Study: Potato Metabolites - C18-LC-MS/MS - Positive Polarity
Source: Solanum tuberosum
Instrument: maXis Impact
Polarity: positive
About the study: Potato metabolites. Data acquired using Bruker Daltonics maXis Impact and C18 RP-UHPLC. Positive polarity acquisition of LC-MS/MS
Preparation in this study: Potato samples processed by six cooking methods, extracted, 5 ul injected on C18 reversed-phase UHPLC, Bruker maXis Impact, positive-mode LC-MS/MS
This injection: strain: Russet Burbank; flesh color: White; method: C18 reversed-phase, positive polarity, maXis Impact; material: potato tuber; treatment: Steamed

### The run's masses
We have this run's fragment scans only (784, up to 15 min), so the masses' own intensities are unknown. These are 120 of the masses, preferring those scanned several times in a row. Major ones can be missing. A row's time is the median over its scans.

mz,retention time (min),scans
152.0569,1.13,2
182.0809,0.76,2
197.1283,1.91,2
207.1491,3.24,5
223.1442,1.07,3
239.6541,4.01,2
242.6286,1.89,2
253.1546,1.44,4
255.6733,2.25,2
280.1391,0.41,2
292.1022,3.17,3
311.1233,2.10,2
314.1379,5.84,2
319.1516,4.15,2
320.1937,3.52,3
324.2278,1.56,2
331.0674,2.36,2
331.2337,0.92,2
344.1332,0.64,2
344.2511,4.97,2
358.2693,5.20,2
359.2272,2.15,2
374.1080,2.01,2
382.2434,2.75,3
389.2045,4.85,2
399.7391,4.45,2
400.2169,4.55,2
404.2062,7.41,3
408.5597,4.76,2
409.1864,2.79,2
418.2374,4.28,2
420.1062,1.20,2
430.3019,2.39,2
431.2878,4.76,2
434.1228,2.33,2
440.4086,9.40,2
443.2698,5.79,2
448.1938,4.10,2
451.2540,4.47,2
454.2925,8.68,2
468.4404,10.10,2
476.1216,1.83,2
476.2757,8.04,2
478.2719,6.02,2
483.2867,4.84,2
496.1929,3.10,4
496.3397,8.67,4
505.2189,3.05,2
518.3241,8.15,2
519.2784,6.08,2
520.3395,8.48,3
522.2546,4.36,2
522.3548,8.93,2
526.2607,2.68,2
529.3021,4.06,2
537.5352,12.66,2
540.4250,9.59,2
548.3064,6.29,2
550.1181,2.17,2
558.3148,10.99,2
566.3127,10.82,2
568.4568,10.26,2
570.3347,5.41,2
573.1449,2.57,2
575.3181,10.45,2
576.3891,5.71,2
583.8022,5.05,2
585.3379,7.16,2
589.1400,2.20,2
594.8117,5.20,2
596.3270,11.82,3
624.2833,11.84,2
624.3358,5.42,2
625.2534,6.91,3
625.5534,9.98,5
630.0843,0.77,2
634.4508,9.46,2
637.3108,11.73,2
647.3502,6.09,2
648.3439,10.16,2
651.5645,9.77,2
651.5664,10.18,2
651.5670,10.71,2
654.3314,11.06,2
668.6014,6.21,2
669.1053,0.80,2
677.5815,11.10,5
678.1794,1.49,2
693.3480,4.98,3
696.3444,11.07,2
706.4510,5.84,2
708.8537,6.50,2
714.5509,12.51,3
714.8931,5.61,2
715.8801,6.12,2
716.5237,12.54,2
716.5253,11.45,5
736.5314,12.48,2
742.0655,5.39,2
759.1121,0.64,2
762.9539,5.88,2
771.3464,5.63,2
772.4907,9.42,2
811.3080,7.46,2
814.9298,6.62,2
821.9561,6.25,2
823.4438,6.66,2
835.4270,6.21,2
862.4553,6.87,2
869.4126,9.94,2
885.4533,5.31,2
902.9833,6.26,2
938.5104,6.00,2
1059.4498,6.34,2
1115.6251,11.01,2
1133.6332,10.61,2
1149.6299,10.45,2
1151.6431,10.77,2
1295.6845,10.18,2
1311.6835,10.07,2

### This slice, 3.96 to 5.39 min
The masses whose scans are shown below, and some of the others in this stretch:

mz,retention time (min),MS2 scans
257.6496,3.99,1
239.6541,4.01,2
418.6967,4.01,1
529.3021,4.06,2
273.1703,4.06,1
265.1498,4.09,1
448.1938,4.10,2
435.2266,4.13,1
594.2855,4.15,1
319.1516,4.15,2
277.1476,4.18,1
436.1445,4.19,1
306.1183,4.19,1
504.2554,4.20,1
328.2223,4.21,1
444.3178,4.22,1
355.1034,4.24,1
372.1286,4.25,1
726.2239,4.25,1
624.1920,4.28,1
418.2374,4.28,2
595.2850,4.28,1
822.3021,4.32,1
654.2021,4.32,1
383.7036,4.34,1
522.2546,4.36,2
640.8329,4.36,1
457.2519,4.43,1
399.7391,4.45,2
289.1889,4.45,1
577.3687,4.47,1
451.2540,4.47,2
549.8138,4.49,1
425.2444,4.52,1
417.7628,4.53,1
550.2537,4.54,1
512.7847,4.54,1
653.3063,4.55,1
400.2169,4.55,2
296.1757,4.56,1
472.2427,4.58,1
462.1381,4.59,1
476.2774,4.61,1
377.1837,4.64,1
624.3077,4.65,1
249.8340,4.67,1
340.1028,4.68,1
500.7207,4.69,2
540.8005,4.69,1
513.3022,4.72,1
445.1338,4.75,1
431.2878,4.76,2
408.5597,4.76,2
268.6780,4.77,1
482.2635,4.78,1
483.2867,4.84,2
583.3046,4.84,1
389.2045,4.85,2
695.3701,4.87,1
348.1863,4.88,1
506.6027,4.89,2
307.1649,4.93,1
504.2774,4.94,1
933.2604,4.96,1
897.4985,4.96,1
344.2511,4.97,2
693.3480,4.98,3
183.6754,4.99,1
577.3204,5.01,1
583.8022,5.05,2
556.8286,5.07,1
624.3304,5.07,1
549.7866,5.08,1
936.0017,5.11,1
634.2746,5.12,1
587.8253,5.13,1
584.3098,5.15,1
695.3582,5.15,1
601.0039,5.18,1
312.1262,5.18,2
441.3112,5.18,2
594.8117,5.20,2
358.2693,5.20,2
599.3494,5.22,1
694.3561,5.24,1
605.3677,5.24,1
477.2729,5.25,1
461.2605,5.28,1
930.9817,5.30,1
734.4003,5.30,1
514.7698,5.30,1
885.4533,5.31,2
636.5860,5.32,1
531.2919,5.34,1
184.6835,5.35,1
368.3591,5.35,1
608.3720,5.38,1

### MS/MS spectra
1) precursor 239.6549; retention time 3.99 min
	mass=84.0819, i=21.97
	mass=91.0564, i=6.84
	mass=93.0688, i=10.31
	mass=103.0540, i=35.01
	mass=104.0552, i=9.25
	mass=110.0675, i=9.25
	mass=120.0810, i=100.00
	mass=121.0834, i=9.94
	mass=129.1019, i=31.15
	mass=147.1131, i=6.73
Not annotated.

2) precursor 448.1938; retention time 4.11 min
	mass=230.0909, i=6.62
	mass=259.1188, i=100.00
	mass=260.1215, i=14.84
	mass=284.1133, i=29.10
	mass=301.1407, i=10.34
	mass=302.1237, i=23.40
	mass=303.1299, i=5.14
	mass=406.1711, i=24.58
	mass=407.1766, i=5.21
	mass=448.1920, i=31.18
Tentatively NC1=NC2NCC(CNc3ccc(C(=O)NC(CCC(=O)O)C(=O)O)cc3)NC2C(=O)N1 (C19H25N7O6, [M+H]+). Likely class: Carboxylic acids and derivatives.
Chance of each structure for C19H25N7O6 [M+H]+: 0.58 NC1=NC2NCC(CNc3ccc(C(=O)NC(CCC(=O)O)C(=O)O)cc3)NC2C(=O)N1; 0.42 other
Assigned peaks: m/z 302.1237 C14H16N5O3+; m/z 406.1711 C18H24N5O6+ (loss of CH2N2); m/z 448.1920 C19H26N7O6+ (precursor)

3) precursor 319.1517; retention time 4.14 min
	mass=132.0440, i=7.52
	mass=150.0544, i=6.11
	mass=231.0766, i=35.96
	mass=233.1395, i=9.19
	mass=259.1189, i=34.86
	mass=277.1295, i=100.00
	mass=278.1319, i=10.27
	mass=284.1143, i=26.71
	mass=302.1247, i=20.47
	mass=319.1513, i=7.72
C14H19N6O3+; most likely C14H18N6O3 as [M+H]+. No structure assigned. This scan alone may not settle the call.
Assigned peaks: m/z 132.0440 C8H6NO+; m/z 150.0544 C8H8NO2+; m/z 231.0766 C12H11N2O3+ (loss of C2H8N4); m/z 233.1395 C12H17N4O+ (loss of C2H2N2O2); m/z 259.1189 C13H15N4O2+ (loss of CH4N2O); m/z 277.1295 C13H17N4O3+ (loss of CH2N2); m/z 284.1143 C14H14N5O2+ (loss of H2O + NH3); m/z 302.1247 C14H16N5O3+ (loss of NH3); m/z 319.1513 C14H19N6O3+ (precursor)

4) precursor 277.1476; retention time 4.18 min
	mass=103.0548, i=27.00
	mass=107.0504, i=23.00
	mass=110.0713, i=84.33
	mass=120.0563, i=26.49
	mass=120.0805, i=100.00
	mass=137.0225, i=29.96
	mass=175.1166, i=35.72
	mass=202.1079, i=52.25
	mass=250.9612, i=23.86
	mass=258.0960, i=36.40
By mass alone: 103.0548 C8H7+.

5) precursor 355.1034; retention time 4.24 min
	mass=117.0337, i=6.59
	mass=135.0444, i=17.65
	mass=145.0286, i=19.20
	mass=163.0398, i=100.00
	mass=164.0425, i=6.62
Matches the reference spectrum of Chlorogenic Acid. Formula C16H18O9, ion [M+H]+, structure O=C(C=Cc1ccc(O)c(O)c1)OC1CC(O)(C(=O)O)CC(O)C1O. Alternative with the same formula: Cryptochlorogenic acid (O=C(C=Cc1ccc(O)c(O)c1)OC1C(O)CC(O)(C(=O)O)CC1O). Class: Organooxygen compounds.
Assigned peaks: m/z 117.0337 C8H5O+; m/z 135.0444 C8H7O2+; m/z 145.0286 C9H5O2+; m/z 163.0398 C9H7O3+

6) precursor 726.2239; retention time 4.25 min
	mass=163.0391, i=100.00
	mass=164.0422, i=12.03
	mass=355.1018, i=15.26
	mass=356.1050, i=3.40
Appears at about the same time as scan 5, and the two masses fit one molecule, C16H18O9, as [M+H]+ there and [2M+NH4]+ here. That would make the ion C32H40NO18+.
Assigned peaks: m/z 163.0391 C9H7O3+; m/z 355.1018 C16H19O9+

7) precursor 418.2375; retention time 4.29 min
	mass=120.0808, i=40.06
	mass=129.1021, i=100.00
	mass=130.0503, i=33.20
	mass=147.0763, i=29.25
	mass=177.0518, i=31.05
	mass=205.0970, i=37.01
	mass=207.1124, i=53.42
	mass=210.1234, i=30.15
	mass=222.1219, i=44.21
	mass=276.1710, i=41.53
Tentative formulas, best first: C19H36N3O5S+, score 0.09.

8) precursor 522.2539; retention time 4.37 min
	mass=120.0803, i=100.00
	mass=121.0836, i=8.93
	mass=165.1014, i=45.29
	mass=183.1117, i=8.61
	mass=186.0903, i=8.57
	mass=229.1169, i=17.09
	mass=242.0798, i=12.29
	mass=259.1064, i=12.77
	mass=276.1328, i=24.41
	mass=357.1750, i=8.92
C24H36N5O8+; most likely C24H35N5O8 as [M+H]+. No structure assigned.
Chance of each structure for C24H35N5O8 [M+H]+: 0.21 CC(C)C(NC(=O)C(CCC(=O)O)NC(=O)C(CCC(N)=O)NC(=O)C(N)Cc1ccccc1)C(=O)O (in silico); 0.79 other
Assigned peaks: m/z 165.1014 C9H13N2O+; m/z 183.1117 C9H15N2O2+; m/z 186.0903 C12H12NO+; m/z 259.1064 C14H15N2O3+; m/z 357.1750 C15H25N4O6+

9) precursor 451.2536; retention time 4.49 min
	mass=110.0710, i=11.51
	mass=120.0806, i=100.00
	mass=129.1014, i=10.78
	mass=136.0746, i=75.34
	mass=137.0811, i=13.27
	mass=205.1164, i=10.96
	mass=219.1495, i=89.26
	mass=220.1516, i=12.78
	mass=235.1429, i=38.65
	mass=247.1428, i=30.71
C22H35N4O6+; most likely C22H34N4O6 as [M+H]+. No structure assigned. Likely class: Polypeptides.
Chance of each structure for C22H34N4O6 [M+H]+: 0.14 CC(C)C(NC(=O)C(N)Cc1ccccc1)C(=O)NC(C(=O)NC(CO)C(=O)O)C(C)C (in silico); 0.86 other
Assigned peaks: m/z 110.0710 C5H8N3+; m/z 205.1164 C8H17N2O4+; m/z 219.1495 C13H19N2O+; m/z 235.1429 C13H19N2O2+; m/z 247.1428 C14H19N2O2+

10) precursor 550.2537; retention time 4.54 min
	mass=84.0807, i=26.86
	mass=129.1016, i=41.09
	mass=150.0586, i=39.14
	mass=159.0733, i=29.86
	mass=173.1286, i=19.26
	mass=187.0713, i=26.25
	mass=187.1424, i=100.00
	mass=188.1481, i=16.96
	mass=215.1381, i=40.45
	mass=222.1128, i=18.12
C22H40N5O9S+; most likely C22H39N5O9S as [M+H]+. No structure assigned. This scan alone may not settle the call.
Assigned peaks: m/z 84.0807 C5H10N+; m/z 150.0586 C5H12NO2S+; m/z 173.1286 C8H17N2O2+; m/z 187.0713 C7H11N2O4+; m/z 215.1381 C10H19N2O3+; m/z 222.1128 C12H16NO3+

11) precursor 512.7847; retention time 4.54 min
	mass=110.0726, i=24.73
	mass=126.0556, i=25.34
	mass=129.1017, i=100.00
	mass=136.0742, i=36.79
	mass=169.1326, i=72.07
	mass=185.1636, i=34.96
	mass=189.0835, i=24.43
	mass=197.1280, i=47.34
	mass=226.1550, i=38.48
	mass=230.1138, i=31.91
Unknown.

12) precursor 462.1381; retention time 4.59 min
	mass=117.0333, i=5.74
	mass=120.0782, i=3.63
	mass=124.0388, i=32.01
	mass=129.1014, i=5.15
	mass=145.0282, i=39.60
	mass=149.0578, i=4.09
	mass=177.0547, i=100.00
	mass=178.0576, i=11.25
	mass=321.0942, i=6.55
C22H24NO10+; most likely C22H23NO10 as [M+H]+. No structure assigned. Likely class: Cinnamic acids and derivatives.
Chance of each structure for C22H23NO10 [M+H]+: 0.10 COc1cc(C=CC(=O)OCC2OC(OC(=O)c3cccnc3)C(O)C(O)C2O)ccc1O (in silico); 0.06 COc1cc(C=CC(=O)OCC2OC([n+]3cccc(C(=O)[O-])c3)C(O)C(O)C2O)ccc1O (in silico); 0.84 other
Assigned peaks: m/z 117.0333 C8H5O+; m/z 124.0388 C6H6NO2+; m/z 145.0282 C9H5O2+; m/z 177.0547 C10H9O3+; m/z 321.0942 C16H17O7+

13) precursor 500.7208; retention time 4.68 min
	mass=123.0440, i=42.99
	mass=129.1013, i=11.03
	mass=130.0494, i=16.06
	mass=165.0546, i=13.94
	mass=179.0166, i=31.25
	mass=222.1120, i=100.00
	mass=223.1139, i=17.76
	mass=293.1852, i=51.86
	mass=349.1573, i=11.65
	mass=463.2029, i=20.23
Unassigned.

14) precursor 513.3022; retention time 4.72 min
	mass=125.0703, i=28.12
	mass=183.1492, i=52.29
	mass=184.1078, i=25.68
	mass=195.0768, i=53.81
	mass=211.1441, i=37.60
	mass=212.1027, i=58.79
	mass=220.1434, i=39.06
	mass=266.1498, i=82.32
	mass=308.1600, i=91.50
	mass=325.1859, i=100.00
C23H41N6O7+; most likely C23H40N6O7 as [M+H]+. No structure assigned.
Assigned peaks: m/z 125.0703 C6H9N2O+; m/z 183.1492 C10H19N2O+; m/z 184.1078 C8H14N3O2+; m/z 195.0768 C9H11N2O3+; m/z 211.1441 C11H19N2O2+; m/z 212.1027 C9H14N3O3+; m/z 220.1434 C12H18N3O+; m/z 266.1498 C13H20N3O3+; m/z 308.1600 C15H22N3O4+

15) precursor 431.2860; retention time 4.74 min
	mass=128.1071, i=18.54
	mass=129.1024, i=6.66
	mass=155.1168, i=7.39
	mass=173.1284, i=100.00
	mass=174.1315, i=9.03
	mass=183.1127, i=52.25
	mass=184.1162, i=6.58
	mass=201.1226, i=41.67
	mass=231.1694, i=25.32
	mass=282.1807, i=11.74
C20H39N4O6+; most likely C20H38N4O6 as [M+H]+. No structure assigned.
Assigned peaks: m/z 128.1071 C7H14NO+; m/z 155.1168 C8H15N2O+; m/z 173.1284 C8H17N2O2+; m/z 183.1127 C9H15N2O2+; m/z 201.1226 C9H17N2O3+; m/z 231.1694 C11H23N2O3+; m/z 282.1807 C14H24N3O3+

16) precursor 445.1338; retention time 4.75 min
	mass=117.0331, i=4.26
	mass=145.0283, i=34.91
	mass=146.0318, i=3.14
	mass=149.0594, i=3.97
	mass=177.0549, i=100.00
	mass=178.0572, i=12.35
C19H25O12+; most likely C19H24O12 as [M+H]+. No structure assigned.
Assigned peaks: m/z 117.0331 C8H5O+; m/z 145.0283 C9H5O2+; m/z 177.0549 C10H9O3+

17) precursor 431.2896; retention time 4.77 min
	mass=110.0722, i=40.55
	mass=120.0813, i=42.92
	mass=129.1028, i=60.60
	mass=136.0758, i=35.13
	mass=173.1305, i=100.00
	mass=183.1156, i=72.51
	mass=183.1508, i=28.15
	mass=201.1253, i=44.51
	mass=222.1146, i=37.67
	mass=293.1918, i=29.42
C20H39N4O6+; most likely C20H38N4O6 as [M+H]+. No structure assigned. This scan alone may not settle the call.
Assigned peaks: m/z 110.0722 C5H8N3+; m/z 136.0758 C8H10NO+; m/z 183.1156 C14H15+; m/z 183.1508 C10H19N2O+

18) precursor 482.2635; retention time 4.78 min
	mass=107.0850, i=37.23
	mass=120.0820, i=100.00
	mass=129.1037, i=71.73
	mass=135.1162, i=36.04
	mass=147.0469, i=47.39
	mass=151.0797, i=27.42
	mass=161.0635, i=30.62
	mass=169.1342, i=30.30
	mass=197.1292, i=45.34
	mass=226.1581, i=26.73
Unknown.

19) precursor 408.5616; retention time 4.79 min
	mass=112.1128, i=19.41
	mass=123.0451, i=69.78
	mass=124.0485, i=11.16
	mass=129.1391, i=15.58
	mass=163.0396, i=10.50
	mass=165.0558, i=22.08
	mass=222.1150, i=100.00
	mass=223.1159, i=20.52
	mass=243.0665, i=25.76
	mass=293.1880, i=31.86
By mass alone: 129.1391 C7H17N2+, 123.0451 C7H7O2+, 112.1128 C7H14N+.

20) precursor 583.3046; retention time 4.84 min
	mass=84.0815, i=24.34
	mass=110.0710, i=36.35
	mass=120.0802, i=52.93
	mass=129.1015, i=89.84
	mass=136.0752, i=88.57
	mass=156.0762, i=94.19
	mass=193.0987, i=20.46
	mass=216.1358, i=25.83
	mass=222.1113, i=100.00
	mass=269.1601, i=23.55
By mass alone: 84.0815 C5H10N+. Commonly read as 84.0815 (lysine or pipecolate immonium), though other structures fit.

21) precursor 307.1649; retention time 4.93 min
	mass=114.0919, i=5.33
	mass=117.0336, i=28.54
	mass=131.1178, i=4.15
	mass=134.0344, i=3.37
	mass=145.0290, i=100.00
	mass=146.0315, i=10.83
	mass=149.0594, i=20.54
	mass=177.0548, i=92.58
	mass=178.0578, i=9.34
Level 2: N-(4-acetamidobutyl)-3-(4-hydroxy-3-methoxyphenyl)prop-2-enamide | C16H22N2O4 | [M+H]+ | COc1cc(C=CC(=O)NCCCCNC(C)=O)ccc1O.
Assigned peaks: m/z 114.0919 C6H12NO+ (*CCCCNC(C)=O); m/z 117.0336 C8H5O+; m/z 131.1178 C6H15N2O+ (*NCCCCNC(C)=O); m/z 145.0290 C9H5O2+; m/z 149.0594 C9H9O2+ (*C=Cc1ccc(O)c(OC)c1); m/z 177.0548 C10H9O3+ feruloyl acylium

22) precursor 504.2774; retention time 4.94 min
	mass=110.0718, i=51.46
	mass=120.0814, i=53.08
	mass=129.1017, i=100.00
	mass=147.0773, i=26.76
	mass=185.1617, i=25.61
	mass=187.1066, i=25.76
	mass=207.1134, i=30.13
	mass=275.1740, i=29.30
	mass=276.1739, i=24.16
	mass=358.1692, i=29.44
No confident match or formula.

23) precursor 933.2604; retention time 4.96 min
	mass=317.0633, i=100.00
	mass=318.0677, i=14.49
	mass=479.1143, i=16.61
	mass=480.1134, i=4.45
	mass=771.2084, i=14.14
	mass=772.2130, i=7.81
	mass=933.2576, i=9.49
Putatively Petunidin-3-coumaroyl rutinoside-5-glucoside (C43H49O23, [M]+): COc1cc(-c2[o+]c3cc(O)cc(OC4OC(CO)C(O)C(O)C4O)c3cc2OC2OC(COC3OC(C)C(OC(=O)C=Cc4ccc(O)cc4)C(O)C3O)C(O)C(O)C2O)cc(O)c1O A positional isomer or stereoisomer could give the same spectrum.
Assigned peaks: m/z 317.0633 C16H13O7+; m/z 771.2084 C37H39O18+; m/z 933.2576 C43H49O23+ (precursor)

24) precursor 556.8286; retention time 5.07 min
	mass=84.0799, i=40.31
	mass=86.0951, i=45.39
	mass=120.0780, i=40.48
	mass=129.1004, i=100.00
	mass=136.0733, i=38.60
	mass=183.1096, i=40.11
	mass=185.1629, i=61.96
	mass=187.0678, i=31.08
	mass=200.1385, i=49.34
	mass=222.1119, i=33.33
By mass alone: 86.0951 C5H12N+, 84.0799 C5H10N+. Commonly read as 86.0951 (leucine or isoleucine immonium), 84.0799 (lysine or pipecolate immonium), though other structures fit.

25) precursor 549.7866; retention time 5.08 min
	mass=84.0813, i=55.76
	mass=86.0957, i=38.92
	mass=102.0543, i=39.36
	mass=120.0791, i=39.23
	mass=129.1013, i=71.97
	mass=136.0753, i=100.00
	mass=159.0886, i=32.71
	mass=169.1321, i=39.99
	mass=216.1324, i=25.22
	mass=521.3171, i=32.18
By mass alone: 102.0543 C4H8NO2+, 86.0957 C5H12N+, 84.0813 C5H10N+. Commonly read as 86.0957 (leucine or isoleucine immonium), 84.0813 (lysine or pipecolate immonium), though other structures fit.

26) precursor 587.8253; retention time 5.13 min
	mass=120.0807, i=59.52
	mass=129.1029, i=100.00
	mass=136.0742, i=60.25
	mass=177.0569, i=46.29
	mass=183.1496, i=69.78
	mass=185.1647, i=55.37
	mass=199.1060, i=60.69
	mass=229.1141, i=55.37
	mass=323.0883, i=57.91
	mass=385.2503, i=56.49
Unassigned.

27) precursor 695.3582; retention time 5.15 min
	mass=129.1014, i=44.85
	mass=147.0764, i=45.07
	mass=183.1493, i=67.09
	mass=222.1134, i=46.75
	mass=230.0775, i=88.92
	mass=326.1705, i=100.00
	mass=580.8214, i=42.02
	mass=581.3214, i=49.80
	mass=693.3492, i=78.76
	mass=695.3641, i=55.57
C37H51N4O9+; most likely C37H50N4O9 as [M+H]+. No structure assigned. This scan alone may not settle the call.
Chance of each structure for C37H50N4O9 [M+H]+: 0.14 NCCCN(CCCCN(CCCNC(=O)CCc1ccc(O)c(O)c1)C(=O)CCc1ccc(O)c(O)c1)C(=O)CCc1ccc(O)c(O)c1; 0.06 O=C(CCc1ccc(O)c(O)c1)NCCCNCCCCN(CCCNC(=O)CCc1ccc(O)c(O)c1)C(=O)CCc1ccc(O)c(O)c1 (in silico); 0.80 other
Assigned peaks: m/z 147.0764 C5H11N2O3+; m/z 183.1493 C10H19N2O+; m/z 222.1134 C12H16NO3+; m/z 230.0775 C8H12N3O5+; m/z 326.1705 C15H24N3O5+; m/z 695.3641 C37H51N4O9+ (precursor)

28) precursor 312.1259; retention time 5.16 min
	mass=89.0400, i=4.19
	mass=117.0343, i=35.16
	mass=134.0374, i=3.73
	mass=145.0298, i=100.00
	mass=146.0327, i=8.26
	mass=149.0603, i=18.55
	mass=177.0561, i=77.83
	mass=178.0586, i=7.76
Composition C18H18NO4+; not identified further.
Assigned peaks: m/z 89.0400 C7H5+; m/z 117.0343 C8H5O+; m/z 145.0298 C9H5O2+; m/z 149.0603 C9H9O2+; m/z 177.0561 C10H9O3+

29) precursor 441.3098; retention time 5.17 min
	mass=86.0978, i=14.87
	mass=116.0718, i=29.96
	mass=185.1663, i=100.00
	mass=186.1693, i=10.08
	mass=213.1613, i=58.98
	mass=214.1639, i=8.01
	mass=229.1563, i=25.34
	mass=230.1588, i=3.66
C22H41N4O5+; most likely C22H40N4O5 as [M+H]+. No structure assigned.
Assigned peaks: m/z 86.0978 C5H12N+; m/z 116.0718 C5H10NO2+; m/z 185.1663 C10H21N2O+; m/z 213.1613 C11H21N2O2+; m/z 229.1563 C11H21N2O3+

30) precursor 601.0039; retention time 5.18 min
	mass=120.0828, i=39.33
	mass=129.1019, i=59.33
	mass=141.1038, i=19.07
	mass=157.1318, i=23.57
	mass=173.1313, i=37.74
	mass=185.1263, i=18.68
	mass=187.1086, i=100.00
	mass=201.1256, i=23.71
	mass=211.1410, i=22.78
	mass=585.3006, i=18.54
No annotation.

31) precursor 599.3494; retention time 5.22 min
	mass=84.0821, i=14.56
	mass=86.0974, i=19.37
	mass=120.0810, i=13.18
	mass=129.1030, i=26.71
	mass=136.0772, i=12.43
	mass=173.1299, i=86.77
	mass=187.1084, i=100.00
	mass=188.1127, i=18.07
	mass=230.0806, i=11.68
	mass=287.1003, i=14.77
By mass alone: 86.0974 C5H12N+, 84.0821 C5H10N+. Commonly read as 86.0974 (leucine or isoleucine immonium), though other structures fit.

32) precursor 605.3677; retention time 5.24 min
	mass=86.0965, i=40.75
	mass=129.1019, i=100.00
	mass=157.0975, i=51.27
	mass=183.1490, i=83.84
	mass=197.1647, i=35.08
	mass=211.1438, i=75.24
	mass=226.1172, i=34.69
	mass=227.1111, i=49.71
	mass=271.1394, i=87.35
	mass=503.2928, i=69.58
By mass alone: 86.0965 C5H12N+. Commonly read as 86.0965 (leucine or isoleucine immonium), though other structures fit.

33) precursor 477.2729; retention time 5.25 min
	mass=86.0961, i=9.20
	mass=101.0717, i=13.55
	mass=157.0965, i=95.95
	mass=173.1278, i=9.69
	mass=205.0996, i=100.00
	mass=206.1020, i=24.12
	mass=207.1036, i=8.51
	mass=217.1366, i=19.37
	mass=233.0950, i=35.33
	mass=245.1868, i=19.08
C21H41N4O6S+; most likely C21H40N4O6S as [M+H]+. No structure assigned. Likely class: Carboxylic acids and derivatives.
Assigned peaks: m/z 86.0961 C5H12N+; m/z 101.0717 C4H9N2O+; m/z 157.0965 C7H13N2O2+; m/z 173.1278 C8H17N2O2+; m/z 217.1366 C10H21N2OS+; m/z 245.1868 C12H25N2O3+

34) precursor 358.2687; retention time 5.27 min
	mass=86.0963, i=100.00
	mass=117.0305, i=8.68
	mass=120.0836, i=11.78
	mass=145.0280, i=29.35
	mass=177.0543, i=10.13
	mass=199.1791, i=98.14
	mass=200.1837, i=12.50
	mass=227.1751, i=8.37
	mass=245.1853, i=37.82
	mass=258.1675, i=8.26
C18H36N3O4+; most likely C18H35N3O4 as [M+H]+. No structure assigned.
Chance of each structure for C18H35N3O4 [M+H]+: 0.21 Leu-leu-leu, CC(C)CC(N)C(=O)NC(CC(C)C)C(=O)NC(CC(C)C)C(=O)O; 0.14 Ile-Ile-Ile, CCC(C)C(N)C(=O)NC(C(=O)NC(C(=O)O)C(C)CC)C(C)CC; 0.05 Leu-Leu-Ile, CCC(C)C(NC(=O)C(CC(C)C)NC(=O)C(N)CC(C)C)C(=O)O; 0.05 Leu-Ile-Ile, CCC(C)C(NC(=O)C(NC(=O)C(N)CC(C)C)C(C)CC)C(=O)O; 0.05 Ile-Leu-Leu, CCC(C)C(N)C(=O)NC(CC(C)C)C(=O)NC(CC(C)C)C(=O)O; 0.50 other
Assigned peaks: m/z 86.0963 C5H12N+; m/z 117.0305 C3H5N2O3+; m/z 145.0280 C9H5O2+; m/z 177.0543 C10H9O3+; m/z 199.1791 C11H23N2O+; m/z 227.1751 C12H23N2O2+; m/z 245.1853 C12H25N2O3+; m/z 258.1675 C13H24NO4+

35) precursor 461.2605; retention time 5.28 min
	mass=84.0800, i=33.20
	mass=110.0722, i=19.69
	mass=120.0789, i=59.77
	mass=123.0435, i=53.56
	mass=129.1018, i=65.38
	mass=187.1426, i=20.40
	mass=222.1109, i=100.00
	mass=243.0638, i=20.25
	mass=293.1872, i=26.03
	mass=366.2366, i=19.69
By mass alone: 84.0800 C5H10N+. Commonly read as 84.0800 (lysine or pipecolate immonium), though other structures fit.

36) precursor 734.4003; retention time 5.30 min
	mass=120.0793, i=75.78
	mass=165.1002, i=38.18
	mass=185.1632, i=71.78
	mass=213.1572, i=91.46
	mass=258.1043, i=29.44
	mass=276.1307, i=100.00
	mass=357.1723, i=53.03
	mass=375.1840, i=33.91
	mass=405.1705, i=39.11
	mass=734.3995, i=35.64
Not annotated.

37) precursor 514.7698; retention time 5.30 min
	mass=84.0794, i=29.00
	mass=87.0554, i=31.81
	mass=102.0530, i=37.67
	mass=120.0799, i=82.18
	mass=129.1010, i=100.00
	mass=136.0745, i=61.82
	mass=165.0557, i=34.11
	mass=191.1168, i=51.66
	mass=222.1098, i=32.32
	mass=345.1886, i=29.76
By mass alone: 87.0554 C3H7N2O+, 84.0794 C5H10N+. Commonly read as 84.0794 (lysine or pipecolate immonium), though other structures fit.

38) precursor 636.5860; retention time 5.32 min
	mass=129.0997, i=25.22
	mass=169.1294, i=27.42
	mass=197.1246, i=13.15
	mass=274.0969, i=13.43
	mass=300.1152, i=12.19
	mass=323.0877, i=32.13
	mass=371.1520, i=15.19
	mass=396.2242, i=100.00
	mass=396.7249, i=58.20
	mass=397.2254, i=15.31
Not annotated.

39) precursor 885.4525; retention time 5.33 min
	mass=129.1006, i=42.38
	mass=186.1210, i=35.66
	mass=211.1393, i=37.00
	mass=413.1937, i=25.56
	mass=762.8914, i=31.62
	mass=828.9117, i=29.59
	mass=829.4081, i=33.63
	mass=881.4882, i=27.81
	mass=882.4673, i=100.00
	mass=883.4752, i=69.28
Unassigned.

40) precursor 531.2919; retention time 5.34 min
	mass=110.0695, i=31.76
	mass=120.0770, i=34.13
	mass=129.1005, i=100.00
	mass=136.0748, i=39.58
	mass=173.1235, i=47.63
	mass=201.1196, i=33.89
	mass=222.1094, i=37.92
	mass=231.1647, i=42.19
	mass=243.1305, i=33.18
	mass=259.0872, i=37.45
Unknown.

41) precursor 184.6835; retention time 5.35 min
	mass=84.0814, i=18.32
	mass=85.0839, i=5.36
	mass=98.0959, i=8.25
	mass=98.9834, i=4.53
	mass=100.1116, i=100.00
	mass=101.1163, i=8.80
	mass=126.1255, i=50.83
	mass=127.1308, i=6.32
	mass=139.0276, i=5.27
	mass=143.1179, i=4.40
No annotation.

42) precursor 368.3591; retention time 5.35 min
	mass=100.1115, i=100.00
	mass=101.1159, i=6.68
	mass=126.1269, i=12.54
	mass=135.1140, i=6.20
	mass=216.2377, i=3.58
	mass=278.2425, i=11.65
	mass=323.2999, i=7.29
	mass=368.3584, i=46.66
By mass alone: 126.1269 C8H16N+, 100.1115 C6H14N+.

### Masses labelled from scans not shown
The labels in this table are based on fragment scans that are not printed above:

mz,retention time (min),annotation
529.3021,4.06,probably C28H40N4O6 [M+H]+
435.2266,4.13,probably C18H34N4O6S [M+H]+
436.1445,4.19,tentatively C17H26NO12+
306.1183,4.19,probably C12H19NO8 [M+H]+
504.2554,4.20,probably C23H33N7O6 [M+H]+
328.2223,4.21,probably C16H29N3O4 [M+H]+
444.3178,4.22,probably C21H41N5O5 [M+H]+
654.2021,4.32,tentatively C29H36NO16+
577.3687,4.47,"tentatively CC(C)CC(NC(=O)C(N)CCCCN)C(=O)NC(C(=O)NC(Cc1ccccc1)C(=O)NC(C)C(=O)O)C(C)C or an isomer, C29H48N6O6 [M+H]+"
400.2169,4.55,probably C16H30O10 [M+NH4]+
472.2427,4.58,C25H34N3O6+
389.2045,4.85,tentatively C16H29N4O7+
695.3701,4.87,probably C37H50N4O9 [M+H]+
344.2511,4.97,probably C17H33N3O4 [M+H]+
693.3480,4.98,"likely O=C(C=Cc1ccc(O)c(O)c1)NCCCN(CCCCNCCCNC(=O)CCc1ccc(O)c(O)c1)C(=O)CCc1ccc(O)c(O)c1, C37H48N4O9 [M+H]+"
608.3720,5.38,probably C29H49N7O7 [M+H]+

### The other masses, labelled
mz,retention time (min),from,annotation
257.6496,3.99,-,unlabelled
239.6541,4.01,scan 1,unlabelled
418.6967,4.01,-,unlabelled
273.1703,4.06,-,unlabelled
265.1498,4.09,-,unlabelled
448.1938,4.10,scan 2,"tentatively NC1=NC2NCC(CNc3ccc(C(=O)NC(CCC(=O)O)C(=O)O)cc3)NC2C(=O)N1, C19H25N7O6 [M+H]+"
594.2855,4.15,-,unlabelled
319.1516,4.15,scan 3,probably C14H18N6O3 [M+H]+
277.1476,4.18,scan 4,unlabelled
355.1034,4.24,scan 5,"putatively Chlorogenic Acid or an isomer, C16H18O9 [M+H]+"
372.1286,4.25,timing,probably [M+NH4]+ of the molecule that gives 355.1034 (putatively Chlorogenic Acid or an isomer)
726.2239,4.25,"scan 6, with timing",probably [2M+NH4]+ of the molecule that gives 355.1034 (putatively Chlorogenic Acid or an isomer)
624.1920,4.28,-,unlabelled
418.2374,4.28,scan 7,unlabelled
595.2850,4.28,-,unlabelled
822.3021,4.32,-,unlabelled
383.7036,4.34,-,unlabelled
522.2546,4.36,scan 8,probably C24H35N5O8 [M+H]+
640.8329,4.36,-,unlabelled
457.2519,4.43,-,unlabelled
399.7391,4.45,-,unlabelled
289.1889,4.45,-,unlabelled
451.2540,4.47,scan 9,probably C22H34N4O6 [M+H]+
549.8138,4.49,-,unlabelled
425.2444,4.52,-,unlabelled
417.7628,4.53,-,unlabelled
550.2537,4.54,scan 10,probably C22H39N5O9S [M+H]+
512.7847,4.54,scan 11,unlabelled
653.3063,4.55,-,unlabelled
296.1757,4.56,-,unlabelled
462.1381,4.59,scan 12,probably C22H23NO10 [M+H]+
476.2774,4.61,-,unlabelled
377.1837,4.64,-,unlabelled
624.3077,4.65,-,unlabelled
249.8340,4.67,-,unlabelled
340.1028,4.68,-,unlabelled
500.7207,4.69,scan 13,unlabelled
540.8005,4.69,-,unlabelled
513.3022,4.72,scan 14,probably C23H40N6O7 [M+H]+
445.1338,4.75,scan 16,probably C19H24O12 [M+H]+
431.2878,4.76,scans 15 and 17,probably C20H38N4O6 [M+H]+
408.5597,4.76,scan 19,unlabelled
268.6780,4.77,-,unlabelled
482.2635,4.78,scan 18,unlabelled
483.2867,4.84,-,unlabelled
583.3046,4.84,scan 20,unlabelled
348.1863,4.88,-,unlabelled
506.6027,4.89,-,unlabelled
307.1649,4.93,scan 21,"putatively N-(4-acetamidobutyl)-3-(4-hydroxy-3-methoxyphenyl)prop-2-enamide, C16H22N2O4 [M+H]+"
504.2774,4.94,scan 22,unlabelled
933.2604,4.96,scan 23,"putatively Petunidin-3-coumaroyl rutinoside-5-glucoside or an isomer, C43H49O23 [M]+"
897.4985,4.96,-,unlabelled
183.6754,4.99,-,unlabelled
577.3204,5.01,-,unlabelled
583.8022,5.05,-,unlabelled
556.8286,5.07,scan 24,unlabelled
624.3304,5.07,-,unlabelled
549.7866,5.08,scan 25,unlabelled
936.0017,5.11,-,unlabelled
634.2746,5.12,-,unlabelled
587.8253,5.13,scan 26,unlabelled
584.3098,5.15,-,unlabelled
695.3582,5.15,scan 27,probably C37H50N4O9 [M+H]+
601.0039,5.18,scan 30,unlabelled
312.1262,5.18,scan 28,C18H18NO4+
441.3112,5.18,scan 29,probably C22H40N4O5 [M+H]+
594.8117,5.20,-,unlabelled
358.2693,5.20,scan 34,probably C18H35N3O4 [M+H]+
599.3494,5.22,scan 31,unlabelled
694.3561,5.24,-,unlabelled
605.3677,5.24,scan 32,unlabelled
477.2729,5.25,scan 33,probably C21H40N4O6S [M+H]+
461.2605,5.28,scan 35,unlabelled
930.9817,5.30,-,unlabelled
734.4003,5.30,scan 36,unlabelled
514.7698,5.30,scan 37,unlabelled
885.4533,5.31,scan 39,unlabelled
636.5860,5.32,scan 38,unlabelled
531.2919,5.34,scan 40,unlabelled
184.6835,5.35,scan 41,unlabelled
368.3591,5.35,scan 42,unlabelled

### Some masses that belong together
- At 4.24 min, 3 masses probably come from one molecule, putatively Chlorogenic Acid or an isomer (C16H18O9): 355.1034 [M+H]+, 372.1286 [M+NH4]+ and 726.2239 [2M+NH4]+.